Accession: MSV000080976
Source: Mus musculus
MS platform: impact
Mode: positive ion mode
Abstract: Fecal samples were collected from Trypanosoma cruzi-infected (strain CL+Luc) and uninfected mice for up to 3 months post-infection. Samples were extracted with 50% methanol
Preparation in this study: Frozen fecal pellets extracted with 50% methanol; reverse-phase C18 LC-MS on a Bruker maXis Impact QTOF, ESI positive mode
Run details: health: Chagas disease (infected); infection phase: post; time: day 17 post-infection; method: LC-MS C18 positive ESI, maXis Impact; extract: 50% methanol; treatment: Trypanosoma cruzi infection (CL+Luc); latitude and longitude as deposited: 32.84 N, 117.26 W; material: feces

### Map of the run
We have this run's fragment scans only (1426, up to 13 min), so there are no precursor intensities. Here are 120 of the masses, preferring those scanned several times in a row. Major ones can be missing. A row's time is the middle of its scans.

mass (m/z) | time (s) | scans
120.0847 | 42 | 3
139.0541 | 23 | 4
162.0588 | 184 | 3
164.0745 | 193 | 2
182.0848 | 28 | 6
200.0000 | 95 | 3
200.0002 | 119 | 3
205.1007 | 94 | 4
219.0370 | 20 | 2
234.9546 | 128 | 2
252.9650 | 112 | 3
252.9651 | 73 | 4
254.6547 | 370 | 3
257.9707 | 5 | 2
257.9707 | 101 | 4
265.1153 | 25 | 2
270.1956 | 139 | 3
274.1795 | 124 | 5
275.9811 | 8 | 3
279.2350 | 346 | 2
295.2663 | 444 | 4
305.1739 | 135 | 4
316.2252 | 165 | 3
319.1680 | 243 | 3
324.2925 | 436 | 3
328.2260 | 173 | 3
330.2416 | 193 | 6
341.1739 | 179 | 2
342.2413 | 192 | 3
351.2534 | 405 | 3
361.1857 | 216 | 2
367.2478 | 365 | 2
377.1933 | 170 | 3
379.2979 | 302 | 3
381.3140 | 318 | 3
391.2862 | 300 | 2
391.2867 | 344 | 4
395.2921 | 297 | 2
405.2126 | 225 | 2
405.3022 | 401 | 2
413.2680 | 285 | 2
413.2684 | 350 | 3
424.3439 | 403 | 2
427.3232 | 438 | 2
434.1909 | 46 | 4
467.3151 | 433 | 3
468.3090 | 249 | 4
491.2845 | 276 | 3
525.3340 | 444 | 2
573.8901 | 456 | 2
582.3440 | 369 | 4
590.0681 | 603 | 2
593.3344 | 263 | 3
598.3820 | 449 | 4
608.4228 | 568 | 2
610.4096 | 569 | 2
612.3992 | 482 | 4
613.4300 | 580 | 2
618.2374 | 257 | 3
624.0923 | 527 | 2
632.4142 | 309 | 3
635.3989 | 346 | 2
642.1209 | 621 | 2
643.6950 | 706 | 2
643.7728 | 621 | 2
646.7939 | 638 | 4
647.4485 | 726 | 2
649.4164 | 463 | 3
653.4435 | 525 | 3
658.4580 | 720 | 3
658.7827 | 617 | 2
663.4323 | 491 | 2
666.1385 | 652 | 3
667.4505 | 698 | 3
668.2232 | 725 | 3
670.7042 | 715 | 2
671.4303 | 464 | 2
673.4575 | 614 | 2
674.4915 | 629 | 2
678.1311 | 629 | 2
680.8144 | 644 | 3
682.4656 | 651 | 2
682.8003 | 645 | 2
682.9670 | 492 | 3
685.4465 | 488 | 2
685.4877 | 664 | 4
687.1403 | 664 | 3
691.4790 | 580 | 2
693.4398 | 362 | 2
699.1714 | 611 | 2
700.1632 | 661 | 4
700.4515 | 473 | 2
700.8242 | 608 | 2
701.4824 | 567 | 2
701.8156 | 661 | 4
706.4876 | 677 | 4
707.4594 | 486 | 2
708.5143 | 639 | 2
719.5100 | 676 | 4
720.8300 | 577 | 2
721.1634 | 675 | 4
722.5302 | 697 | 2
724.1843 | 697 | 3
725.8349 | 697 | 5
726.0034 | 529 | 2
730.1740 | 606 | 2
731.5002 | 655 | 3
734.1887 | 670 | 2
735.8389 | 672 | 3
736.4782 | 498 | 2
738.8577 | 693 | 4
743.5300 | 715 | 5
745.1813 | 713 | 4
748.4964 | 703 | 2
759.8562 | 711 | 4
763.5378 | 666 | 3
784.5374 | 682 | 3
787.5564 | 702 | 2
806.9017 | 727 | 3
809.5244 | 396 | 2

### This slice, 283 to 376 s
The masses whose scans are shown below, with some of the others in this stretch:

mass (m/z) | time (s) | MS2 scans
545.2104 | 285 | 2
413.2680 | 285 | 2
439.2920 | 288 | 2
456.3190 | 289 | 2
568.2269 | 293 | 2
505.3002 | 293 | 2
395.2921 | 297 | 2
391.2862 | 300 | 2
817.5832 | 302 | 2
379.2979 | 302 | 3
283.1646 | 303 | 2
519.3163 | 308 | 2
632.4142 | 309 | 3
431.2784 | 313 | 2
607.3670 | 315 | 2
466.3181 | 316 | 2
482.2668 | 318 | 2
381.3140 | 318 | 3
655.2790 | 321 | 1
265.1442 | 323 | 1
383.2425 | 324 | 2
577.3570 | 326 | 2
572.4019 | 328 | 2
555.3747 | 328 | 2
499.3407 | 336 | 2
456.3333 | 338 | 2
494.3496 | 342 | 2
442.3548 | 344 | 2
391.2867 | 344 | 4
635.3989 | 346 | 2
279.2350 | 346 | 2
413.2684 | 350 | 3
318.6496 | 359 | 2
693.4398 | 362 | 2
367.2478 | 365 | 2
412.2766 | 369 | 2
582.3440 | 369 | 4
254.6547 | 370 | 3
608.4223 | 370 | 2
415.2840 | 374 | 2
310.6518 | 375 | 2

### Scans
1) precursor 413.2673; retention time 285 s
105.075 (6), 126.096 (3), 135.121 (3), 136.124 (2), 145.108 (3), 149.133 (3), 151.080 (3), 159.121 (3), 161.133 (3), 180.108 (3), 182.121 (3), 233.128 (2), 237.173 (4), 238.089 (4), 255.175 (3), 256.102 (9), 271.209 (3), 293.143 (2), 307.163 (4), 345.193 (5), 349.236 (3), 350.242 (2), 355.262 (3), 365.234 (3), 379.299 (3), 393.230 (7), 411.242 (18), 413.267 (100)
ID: Ion formula probably C24H38NaO4+. A better scan would help confirm this.

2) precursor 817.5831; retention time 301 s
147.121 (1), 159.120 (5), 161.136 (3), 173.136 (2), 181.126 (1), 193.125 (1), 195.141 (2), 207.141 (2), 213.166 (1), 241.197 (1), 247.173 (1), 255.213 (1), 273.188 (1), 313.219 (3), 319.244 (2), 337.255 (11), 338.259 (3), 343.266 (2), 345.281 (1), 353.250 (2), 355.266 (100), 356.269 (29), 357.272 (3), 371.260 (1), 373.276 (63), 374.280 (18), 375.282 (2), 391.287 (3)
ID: Ion formula probably C48H81O10+. Confidence 0.72.
Peak assignments:
  337.255 C24H33O+
  355.266 C24H35O2+
  373.276 C24H37O3+

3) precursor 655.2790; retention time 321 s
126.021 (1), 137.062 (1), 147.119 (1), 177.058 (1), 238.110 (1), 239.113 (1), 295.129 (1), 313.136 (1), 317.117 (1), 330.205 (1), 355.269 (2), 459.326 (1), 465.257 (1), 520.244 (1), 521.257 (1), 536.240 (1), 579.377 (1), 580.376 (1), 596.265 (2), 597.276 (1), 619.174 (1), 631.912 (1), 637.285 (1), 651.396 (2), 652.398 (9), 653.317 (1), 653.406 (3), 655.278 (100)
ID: No confident formula. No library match.

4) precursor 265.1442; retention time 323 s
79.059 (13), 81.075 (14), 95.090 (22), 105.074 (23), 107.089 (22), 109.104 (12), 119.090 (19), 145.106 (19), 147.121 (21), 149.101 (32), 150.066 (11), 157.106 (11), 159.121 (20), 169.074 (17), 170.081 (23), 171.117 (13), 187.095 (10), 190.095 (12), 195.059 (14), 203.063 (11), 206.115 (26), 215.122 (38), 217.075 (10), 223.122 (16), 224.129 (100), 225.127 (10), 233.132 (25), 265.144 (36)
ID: Ion formula probably C15H21O4+. Some main peaks are unassigned, so the spectrum may be mixed.

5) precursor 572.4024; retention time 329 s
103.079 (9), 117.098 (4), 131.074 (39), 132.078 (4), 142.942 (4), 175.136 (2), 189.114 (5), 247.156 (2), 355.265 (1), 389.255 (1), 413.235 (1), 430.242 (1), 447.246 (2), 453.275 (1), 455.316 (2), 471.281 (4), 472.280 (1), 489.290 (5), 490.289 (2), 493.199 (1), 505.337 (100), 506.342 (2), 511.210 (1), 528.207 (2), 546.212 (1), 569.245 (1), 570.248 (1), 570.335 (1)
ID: Ion formula C27H58NO11+; adduct and structure open. Confidence 0.95. Likely class: Organooxygen compounds. A better scan would help confirm this.
Peak assignments:
  189.114 C9H17O4+
  471.281 C21H43O11+
  505.337 C26H49O9+

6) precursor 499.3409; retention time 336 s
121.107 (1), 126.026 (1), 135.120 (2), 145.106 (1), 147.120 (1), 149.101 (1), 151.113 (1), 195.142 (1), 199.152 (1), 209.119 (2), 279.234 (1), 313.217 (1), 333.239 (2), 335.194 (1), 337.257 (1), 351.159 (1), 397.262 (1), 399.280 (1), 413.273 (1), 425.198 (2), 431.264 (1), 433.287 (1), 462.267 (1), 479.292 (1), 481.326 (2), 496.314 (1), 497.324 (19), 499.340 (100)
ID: Ion formula probably C29H48NaO5+. A better scan would help confirm this.

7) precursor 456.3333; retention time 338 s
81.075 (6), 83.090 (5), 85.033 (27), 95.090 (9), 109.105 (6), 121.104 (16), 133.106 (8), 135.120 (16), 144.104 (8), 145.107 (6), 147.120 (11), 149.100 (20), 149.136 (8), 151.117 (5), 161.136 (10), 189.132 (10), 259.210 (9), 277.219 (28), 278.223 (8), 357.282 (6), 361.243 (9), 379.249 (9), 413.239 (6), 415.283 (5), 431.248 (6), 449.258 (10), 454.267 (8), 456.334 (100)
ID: Ion formula probably C25H46NO6+.

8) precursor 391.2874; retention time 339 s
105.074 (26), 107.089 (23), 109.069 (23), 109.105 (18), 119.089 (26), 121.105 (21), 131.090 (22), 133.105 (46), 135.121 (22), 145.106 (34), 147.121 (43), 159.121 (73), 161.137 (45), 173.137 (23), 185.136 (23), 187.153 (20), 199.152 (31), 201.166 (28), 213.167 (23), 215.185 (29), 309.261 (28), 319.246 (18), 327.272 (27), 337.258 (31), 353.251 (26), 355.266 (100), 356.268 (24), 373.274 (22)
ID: Ion formula C24H39O4+; adduct and structure open. A better scan would help confirm this. Some main peaks are unassigned, so the spectrum may be mixed.

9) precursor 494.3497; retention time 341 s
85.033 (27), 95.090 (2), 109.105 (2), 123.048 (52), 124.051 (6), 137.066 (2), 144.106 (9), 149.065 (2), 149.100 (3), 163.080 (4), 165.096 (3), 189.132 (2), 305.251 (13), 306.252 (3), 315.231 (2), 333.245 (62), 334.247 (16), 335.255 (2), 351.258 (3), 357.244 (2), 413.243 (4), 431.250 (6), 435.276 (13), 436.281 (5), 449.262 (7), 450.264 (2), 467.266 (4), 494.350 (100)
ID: Ion formula probably C28H48NO6+. A better scan would help confirm this.

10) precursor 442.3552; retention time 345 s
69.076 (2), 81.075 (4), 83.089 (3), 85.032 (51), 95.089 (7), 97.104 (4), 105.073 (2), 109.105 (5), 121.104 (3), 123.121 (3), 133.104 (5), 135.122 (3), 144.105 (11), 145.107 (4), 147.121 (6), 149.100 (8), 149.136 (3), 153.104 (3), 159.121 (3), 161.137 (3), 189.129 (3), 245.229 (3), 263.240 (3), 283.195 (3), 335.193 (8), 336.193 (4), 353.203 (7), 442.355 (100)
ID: Ion formula probably C25H48NO5+.

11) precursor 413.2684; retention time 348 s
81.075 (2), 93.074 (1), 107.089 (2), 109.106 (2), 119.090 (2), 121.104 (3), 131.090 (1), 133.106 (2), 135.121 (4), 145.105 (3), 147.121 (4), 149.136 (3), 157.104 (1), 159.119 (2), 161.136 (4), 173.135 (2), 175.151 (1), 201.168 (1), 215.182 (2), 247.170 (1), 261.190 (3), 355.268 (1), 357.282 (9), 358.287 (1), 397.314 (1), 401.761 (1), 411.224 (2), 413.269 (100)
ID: C24H38NaO4+; most likely C24H38O4 as [M+Na]+. No structure assigned.

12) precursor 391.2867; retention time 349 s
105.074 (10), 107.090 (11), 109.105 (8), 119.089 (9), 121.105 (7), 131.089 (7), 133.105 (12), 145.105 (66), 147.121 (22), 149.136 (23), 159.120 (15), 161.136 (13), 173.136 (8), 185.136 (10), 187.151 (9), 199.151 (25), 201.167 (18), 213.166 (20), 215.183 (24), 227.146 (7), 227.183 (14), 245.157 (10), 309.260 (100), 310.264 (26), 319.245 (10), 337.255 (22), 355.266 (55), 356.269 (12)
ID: Ion formula C24H39O4+; adduct and structure open. A better scan would help confirm this.

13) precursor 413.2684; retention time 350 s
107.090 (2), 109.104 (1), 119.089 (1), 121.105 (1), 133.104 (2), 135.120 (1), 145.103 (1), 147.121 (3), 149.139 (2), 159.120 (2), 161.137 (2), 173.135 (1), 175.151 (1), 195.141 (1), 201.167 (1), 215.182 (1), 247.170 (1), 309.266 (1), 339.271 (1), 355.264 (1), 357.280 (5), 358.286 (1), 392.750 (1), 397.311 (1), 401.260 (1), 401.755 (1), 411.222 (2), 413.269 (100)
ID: C24H38NaO4+; most likely C24H38O4 as [M+Na]+. No structure assigned.

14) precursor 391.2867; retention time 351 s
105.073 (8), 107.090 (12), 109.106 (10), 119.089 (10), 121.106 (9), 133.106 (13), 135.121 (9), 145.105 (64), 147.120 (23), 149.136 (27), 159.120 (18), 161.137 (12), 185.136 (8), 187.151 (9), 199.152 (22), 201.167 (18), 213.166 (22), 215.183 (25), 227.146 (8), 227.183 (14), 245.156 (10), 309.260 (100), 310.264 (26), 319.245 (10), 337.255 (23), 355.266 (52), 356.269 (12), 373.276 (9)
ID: Ion formula C24H39O4+; adduct and structure open. A better scan would help confirm this. Some main peaks are unassigned, so the spectrum may be mixed.

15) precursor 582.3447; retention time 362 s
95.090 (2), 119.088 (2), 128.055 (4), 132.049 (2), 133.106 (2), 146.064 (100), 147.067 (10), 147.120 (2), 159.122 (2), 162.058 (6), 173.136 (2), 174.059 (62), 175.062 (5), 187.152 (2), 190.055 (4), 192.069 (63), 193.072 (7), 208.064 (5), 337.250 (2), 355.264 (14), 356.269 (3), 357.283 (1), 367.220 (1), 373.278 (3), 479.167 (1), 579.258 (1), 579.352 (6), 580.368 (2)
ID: Ion formula probably C34H48NO7+. A better scan would help confirm this. Some main peaks are unassigned, so the spectrum may be mixed.

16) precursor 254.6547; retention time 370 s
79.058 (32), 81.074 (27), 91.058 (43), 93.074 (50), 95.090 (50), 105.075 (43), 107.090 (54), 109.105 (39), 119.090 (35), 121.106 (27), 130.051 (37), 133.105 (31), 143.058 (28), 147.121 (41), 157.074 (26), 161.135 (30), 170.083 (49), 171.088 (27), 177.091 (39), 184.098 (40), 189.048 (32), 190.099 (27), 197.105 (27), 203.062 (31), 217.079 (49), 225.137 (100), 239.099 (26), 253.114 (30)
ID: No confident formula. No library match.

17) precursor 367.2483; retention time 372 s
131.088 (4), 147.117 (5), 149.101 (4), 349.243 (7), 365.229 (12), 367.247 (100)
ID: Ion formula C19H36NaO5+; adduct and structure open. Another ion of the same compound would help confirm this.

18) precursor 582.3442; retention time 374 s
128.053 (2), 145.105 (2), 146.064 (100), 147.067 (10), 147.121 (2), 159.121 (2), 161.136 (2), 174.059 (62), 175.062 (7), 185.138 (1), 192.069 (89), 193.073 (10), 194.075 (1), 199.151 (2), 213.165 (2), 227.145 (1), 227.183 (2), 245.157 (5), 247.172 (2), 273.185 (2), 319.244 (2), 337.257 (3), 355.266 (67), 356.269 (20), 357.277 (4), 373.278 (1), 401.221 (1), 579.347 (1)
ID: Ion formula C34H48NO7+; adduct and structure open. A better scan would help confirm this. Some main peaks are unassigned, so the spectrum may be mixed.

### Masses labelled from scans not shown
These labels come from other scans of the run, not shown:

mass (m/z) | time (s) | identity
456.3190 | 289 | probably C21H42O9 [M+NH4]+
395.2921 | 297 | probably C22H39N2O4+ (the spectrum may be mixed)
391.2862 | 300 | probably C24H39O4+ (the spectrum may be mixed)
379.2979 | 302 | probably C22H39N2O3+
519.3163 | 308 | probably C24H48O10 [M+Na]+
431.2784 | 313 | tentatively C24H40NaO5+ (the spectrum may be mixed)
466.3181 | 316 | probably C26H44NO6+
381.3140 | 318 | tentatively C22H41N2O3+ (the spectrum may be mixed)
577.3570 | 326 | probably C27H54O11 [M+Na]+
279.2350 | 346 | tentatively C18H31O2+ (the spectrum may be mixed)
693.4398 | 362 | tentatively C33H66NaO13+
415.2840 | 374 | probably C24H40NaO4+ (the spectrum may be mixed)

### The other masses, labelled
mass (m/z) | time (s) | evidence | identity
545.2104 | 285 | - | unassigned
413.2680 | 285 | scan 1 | tentatively C24H38NaO4+
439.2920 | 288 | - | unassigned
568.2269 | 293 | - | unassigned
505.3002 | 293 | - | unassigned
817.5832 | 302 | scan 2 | tentatively C48H81O10+
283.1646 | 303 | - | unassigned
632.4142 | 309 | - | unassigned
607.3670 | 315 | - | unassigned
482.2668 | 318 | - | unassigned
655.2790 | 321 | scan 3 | unassigned
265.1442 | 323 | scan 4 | tentatively C15H21O4+ (the spectrum may be mixed)
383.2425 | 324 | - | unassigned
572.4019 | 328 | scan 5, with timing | probably [M+NH4]+ of the molecule that gives 577.3570 (C27H54O11)
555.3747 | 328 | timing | probably [M+H]+ of the molecule that gives 577.3570 (C27H54O11)
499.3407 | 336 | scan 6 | tentatively C29H48NaO5+
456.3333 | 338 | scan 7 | tentatively C25H46NO6+
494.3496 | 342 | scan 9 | tentatively C28H48NO6+
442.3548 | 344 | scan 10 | tentatively C25H48NO5+
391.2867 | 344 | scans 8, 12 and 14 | probably C24H39O4+ (the spectrum may be mixed)
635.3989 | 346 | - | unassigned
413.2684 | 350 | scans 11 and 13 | probably C24H38O4 [M+Na]+
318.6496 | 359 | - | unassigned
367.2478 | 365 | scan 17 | probably C19H36NaO5+
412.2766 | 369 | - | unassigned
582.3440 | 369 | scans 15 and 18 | tentatively C34H48NO7+ (the spectrum may be mixed)
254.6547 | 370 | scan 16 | unassigned
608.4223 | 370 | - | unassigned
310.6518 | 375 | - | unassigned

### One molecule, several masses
- At 326 s, 3 masses probably come from one molecule, C27H54O11: 577.3570 [M+Na]+, 555.3747 [M+H]+ and 572.4019 [M+NH4]+.